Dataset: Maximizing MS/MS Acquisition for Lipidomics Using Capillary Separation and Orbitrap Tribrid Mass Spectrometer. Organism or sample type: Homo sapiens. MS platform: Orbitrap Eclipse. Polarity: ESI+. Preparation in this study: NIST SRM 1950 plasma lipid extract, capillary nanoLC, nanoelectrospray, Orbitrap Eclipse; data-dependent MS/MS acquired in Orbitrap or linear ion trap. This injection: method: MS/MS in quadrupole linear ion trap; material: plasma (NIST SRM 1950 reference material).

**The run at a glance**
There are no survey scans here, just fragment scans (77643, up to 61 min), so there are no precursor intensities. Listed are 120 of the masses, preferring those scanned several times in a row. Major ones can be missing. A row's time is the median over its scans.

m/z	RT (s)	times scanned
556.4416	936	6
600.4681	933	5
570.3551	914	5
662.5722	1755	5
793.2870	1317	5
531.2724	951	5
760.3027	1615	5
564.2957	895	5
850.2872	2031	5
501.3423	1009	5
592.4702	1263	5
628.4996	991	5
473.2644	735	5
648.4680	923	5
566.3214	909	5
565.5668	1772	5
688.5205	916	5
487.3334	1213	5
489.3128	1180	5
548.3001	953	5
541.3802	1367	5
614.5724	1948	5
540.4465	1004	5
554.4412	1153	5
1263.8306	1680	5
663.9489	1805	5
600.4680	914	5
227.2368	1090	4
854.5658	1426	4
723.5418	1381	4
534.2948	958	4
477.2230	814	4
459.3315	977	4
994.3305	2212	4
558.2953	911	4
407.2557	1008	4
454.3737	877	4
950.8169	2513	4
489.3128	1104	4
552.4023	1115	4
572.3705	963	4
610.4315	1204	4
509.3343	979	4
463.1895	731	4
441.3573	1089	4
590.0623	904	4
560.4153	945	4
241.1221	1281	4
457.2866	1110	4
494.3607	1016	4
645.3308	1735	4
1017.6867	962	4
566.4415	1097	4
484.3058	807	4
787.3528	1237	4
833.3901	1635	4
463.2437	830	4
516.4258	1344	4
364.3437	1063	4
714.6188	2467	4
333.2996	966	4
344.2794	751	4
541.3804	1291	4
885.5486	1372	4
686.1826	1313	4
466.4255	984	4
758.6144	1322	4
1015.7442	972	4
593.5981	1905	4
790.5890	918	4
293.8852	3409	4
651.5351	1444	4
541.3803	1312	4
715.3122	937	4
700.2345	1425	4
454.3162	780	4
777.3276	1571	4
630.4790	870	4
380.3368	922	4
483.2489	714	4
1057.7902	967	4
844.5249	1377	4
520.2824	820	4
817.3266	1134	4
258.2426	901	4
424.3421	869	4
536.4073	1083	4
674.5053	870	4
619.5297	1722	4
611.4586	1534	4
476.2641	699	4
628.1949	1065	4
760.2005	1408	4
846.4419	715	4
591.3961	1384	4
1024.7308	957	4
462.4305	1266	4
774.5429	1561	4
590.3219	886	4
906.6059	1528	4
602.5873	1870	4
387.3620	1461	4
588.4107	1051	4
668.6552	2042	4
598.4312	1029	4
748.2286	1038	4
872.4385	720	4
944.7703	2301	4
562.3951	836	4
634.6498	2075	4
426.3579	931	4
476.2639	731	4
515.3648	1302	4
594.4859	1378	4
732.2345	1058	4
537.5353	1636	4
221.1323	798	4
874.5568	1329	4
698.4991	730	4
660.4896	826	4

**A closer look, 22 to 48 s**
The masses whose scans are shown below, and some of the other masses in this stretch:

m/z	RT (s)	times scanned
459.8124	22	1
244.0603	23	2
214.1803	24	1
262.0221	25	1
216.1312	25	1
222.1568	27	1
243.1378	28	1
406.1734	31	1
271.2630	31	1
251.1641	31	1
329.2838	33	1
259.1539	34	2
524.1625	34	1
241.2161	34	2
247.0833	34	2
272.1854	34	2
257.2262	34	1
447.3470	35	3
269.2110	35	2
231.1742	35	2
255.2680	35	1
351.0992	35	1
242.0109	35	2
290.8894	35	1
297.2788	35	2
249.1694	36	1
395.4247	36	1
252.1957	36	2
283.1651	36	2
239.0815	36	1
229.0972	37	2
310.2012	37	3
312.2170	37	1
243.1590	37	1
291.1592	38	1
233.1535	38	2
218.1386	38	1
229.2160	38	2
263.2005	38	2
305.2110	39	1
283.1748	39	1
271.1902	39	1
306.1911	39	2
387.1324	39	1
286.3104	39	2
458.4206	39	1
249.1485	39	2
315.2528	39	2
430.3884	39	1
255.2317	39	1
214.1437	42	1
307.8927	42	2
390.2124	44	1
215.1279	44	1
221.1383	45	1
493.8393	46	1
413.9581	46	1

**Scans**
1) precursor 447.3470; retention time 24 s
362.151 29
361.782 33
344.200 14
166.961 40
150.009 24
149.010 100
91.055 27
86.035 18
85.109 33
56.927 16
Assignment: Best ion formula, uncertain: C28H47O4+. Much of the strong signal is not assigned to this ion.

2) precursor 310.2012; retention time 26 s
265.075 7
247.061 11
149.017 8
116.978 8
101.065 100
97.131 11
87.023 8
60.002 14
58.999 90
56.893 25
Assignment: Best ion formula, uncertain: C17H28NO4+. Much of the strong signal is not assigned to this ion.

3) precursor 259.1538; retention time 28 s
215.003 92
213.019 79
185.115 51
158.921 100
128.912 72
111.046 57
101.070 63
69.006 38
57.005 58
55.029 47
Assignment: Unknown.

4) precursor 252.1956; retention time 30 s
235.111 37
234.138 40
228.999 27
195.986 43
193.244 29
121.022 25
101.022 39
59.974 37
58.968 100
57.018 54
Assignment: Best ion formula, uncertain: C15H26NO2+. Much of the strong signal is not assigned to this ion.

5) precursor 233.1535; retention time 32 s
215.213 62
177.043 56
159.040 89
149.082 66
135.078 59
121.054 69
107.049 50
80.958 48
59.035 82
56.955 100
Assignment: Best ion formula, uncertain: C15H21O2+. Much of the strong signal is not assigned to this ion.

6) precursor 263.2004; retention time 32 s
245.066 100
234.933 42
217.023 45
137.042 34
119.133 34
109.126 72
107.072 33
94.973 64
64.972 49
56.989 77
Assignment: Unassigned.

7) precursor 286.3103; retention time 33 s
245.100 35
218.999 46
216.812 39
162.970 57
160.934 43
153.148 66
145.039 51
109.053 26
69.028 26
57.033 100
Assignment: Best ion formula, uncertain: C18H40NO+. Much of the strong signal is not assigned to this ion.

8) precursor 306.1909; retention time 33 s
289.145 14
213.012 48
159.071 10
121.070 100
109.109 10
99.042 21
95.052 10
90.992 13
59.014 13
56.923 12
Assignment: Unknown.

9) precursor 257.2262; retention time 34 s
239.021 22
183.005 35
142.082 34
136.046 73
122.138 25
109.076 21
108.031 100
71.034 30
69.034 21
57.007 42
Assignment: Not annotated.

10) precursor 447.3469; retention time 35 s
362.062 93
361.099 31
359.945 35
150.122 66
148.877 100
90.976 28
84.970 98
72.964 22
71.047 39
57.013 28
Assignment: Best ion formula, uncertain: C28H47O4+. Much of the strong signal is not assigned to this ion.

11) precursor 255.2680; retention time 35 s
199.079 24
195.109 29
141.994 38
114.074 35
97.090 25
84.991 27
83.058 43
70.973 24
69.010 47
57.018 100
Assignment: No confident match or formula.

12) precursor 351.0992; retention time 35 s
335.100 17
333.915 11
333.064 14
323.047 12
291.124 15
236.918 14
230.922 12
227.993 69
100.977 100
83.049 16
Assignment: No annotation.

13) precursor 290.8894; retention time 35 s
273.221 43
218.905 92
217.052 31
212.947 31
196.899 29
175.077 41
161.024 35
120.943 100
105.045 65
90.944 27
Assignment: Unknown.

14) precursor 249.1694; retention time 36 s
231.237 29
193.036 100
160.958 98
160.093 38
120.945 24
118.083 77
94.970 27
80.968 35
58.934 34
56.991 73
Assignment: Unknown.

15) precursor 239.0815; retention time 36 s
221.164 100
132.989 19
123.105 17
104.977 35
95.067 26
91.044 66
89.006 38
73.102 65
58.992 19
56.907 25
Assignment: Unknown.

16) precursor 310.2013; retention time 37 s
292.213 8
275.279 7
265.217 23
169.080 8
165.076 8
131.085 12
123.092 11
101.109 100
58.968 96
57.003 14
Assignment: Best ion formula, uncertain: C17H28NO4+. A better scan would help confirm this. Much of the strong signal is not assigned to this ion.

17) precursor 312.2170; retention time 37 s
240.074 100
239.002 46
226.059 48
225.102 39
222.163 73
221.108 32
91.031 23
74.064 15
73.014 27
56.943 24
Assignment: Best ion formula, uncertain: C17H30NO4+. Much of the strong signal is not assigned to this ion.

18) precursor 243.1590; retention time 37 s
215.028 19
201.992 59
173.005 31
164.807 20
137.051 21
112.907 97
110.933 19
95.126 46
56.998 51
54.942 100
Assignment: Not annotated.

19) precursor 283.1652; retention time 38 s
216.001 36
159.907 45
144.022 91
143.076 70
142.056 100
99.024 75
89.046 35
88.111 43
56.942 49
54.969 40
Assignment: Best ion formula, uncertain: C14H23N2O4+. A better scan would help confirm this. Much of the strong signal is not assigned to this ion.

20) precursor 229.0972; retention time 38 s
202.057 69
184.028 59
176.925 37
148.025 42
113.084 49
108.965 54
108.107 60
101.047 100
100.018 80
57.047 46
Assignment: Best ion formula, uncertain: C13H13N2O2+. Much of the strong signal is not assigned to this ion.

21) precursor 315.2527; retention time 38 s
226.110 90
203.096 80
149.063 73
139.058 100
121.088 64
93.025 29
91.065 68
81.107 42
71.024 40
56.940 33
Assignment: Best ion formula, uncertain: C18H35O4+. A better scan would help confirm this. Much of the strong signal is not assigned to this ion.

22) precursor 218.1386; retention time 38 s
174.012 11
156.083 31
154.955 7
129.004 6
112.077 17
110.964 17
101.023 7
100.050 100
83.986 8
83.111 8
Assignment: Best ion formula, uncertain: C10H20NO4+. Much of the strong signal is not assigned to this ion.

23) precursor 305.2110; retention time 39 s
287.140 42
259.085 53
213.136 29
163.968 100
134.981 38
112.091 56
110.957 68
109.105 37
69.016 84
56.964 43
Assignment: Best ion formula, uncertain: C19H29O3+. Much of the strong signal is not assigned to this ion.

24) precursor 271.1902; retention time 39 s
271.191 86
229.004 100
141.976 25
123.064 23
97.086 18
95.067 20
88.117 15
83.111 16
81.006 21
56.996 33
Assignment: No annotation.

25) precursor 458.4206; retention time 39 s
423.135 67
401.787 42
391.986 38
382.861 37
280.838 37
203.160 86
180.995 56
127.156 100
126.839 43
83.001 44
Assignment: Best ion formula, uncertain: C27H56NO4+. Much of the strong signal is not assigned to this ion.

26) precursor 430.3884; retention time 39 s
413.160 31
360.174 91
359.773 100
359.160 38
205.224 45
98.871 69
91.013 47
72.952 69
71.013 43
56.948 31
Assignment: Not annotated.

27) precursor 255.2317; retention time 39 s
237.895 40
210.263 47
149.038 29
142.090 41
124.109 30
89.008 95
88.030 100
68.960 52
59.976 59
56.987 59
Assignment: Best ion formula, uncertain: C16H31O2+. Much of the strong signal is not assigned to this ion.

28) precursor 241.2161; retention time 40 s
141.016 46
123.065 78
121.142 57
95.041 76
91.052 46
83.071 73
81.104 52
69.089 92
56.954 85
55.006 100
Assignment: Best ion formula, uncertain: C15H29O2+. Much of the strong signal is not assigned to this ion.

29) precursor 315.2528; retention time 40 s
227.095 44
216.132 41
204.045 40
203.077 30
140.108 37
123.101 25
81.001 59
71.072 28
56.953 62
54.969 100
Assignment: Best ion formula, uncertain: C18H35O4+. Much of the strong signal is not assigned to this ion.

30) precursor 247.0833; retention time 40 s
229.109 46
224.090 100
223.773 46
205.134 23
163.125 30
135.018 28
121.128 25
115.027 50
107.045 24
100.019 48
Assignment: No confident match or formula.

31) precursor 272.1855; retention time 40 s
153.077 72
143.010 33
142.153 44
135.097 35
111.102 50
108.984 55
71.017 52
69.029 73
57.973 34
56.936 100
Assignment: Best ion formula, uncertain: C14H26NO4+. Much of the strong signal is not assigned to this ion.

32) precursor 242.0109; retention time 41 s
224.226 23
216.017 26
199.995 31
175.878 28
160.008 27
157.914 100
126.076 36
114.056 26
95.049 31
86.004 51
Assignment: No confident match or formula.

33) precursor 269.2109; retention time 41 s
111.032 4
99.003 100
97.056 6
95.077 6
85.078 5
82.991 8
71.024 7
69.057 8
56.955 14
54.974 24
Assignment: Ion formula C16H29O3+; adduct and structure open. A better scan would help confirm this. Much of the strong signal is not assigned to this ion.

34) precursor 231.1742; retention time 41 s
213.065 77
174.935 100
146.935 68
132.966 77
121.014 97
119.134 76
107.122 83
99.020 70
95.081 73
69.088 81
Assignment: Not annotated.

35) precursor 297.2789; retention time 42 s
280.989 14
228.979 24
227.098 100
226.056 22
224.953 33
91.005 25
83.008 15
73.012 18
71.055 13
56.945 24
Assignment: Best ion formula, uncertain: C19H37O2+. Much of the strong signal is not assigned to this ion.

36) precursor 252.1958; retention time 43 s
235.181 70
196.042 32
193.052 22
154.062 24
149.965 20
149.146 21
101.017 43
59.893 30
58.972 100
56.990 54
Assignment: Best ion formula, uncertain: C15H26NO2+. Much of the strong signal is not assigned to this ion.

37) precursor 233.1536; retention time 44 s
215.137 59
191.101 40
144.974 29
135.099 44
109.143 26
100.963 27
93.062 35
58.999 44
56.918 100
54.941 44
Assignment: Not annotated.

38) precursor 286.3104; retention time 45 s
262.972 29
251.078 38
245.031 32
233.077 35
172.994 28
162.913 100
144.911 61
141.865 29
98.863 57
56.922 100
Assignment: Best ion formula, uncertain: C18H40NO+. Much of the strong signal is not assigned to this ion.

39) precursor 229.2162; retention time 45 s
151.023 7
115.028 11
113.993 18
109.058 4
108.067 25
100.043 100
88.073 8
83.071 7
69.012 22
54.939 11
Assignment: Best ion formula, uncertain: C14H29O2+. Much of the strong signal is not assigned to this ion.

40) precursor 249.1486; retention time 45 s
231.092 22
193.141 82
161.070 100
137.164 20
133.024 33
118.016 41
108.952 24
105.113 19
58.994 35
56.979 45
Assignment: Best ion formula, uncertain: C15H21O3+. Another ion of the same compound would help confirm this. Much of the strong signal is not assigned to this ion.

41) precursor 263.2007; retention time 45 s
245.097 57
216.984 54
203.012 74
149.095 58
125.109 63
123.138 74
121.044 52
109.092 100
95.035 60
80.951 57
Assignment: Best ion formula, uncertain: C17H27O2+. Much of the strong signal is not assigned to this ion.

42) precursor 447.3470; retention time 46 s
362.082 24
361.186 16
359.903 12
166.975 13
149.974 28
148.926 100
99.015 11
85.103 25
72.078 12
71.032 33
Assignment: Best ion formula, uncertain: C28H47O4+. Much of the strong signal is not assigned to this ion.

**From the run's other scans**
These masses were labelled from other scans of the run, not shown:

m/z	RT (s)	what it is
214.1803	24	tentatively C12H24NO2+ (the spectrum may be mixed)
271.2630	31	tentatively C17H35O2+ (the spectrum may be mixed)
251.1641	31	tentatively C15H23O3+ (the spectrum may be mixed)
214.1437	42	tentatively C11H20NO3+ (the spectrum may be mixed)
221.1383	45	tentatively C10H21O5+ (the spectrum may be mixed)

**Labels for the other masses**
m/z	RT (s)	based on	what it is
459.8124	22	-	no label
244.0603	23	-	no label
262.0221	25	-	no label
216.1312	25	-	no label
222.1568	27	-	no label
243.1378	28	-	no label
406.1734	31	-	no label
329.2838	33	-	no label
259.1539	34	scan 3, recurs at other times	no label (perhaps background, or a peak's tail)
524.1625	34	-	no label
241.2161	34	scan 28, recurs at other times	tentatively C15H29O2+ (the spectrum may be mixed) (perhaps background, or a peak's tail)
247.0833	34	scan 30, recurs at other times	no label (perhaps background, or a peak's tail)
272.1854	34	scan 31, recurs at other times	tentatively C14H26NO4+ (the spectrum may be mixed) (perhaps background, or a peak's tail)
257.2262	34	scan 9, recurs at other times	no label (perhaps background, or a peak's tail)
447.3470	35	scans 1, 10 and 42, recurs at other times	tentatively C28H47O4+ (the spectrum may be mixed) (perhaps background, or a peak's tail)
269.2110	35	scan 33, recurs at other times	probably C16H29O3+ (the spectrum may be mixed) (perhaps background, or a peak's tail)
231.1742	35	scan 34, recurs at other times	no label (perhaps background, or a peak's tail)
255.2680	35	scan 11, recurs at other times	no label (perhaps background, or a peak's tail)
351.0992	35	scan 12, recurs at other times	no label (perhaps background, or a peak's tail)
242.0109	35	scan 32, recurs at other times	no label (perhaps background, or a peak's tail)
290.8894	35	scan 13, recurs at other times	no label (perhaps background, or a peak's tail)
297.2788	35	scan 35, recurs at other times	tentatively C19H37O2+ (the spectrum may be mixed) (perhaps background, or a peak's tail)
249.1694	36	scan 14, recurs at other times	no label (perhaps background, or a peak's tail)
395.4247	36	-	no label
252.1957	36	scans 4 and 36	tentatively C15H26NO2+ (the spectrum may be mixed)
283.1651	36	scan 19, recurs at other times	tentatively C14H23N2O4+ (the spectrum may be mixed) (perhaps background, or a peak's tail)
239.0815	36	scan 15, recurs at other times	no label (perhaps background, or a peak's tail)
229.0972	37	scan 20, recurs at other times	tentatively C13H13N2O2+ (the spectrum may be mixed) (perhaps background, or a peak's tail)
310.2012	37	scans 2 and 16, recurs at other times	tentatively C17H28NO4+ (the spectrum may be mixed) (perhaps background, or a peak's tail)
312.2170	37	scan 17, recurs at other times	tentatively C17H30NO4+ (the spectrum may be mixed) (perhaps background, or a peak's tail)
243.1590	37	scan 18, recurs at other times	no label (perhaps background, or a peak's tail)
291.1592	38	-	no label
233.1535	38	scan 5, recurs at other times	tentatively C15H21O2+ (the spectrum may be mixed) (perhaps background, or a peak's tail)
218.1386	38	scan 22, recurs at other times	tentatively C10H20NO4+ (the spectrum may be mixed) (perhaps background, or a peak's tail)
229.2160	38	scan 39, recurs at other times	tentatively C14H29O2+ (the spectrum may be mixed) (perhaps background, or a peak's tail)
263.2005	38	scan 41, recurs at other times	tentatively C17H27O2+ (the spectrum may be mixed) (perhaps background, or a peak's tail)
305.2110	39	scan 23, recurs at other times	tentatively C19H29O3+ (the spectrum may be mixed) (perhaps background, or a peak's tail)
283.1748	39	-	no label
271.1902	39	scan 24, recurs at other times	no label (perhaps background, or a peak's tail)
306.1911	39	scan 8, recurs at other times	no label (perhaps background, or a peak's tail)
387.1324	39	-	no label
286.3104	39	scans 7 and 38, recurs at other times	tentatively C18H40NO+ (the spectrum may be mixed) (perhaps background, or a peak's tail)
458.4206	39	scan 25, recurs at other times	tentatively C27H56NO4+ (the spectrum may be mixed) (perhaps background, or a peak's tail)
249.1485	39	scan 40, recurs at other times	tentatively C15H21O3+ (the spectrum may be mixed) (perhaps background, or a peak's tail)
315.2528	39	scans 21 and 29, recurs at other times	tentatively C18H35O4+ (the spectrum may be mixed) (perhaps background, or a peak's tail)
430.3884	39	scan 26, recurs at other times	no label (perhaps background, or a peak's tail)
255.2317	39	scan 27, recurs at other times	tentatively C16H31O2+ (the spectrum may be mixed) (perhaps background, or a peak's tail)
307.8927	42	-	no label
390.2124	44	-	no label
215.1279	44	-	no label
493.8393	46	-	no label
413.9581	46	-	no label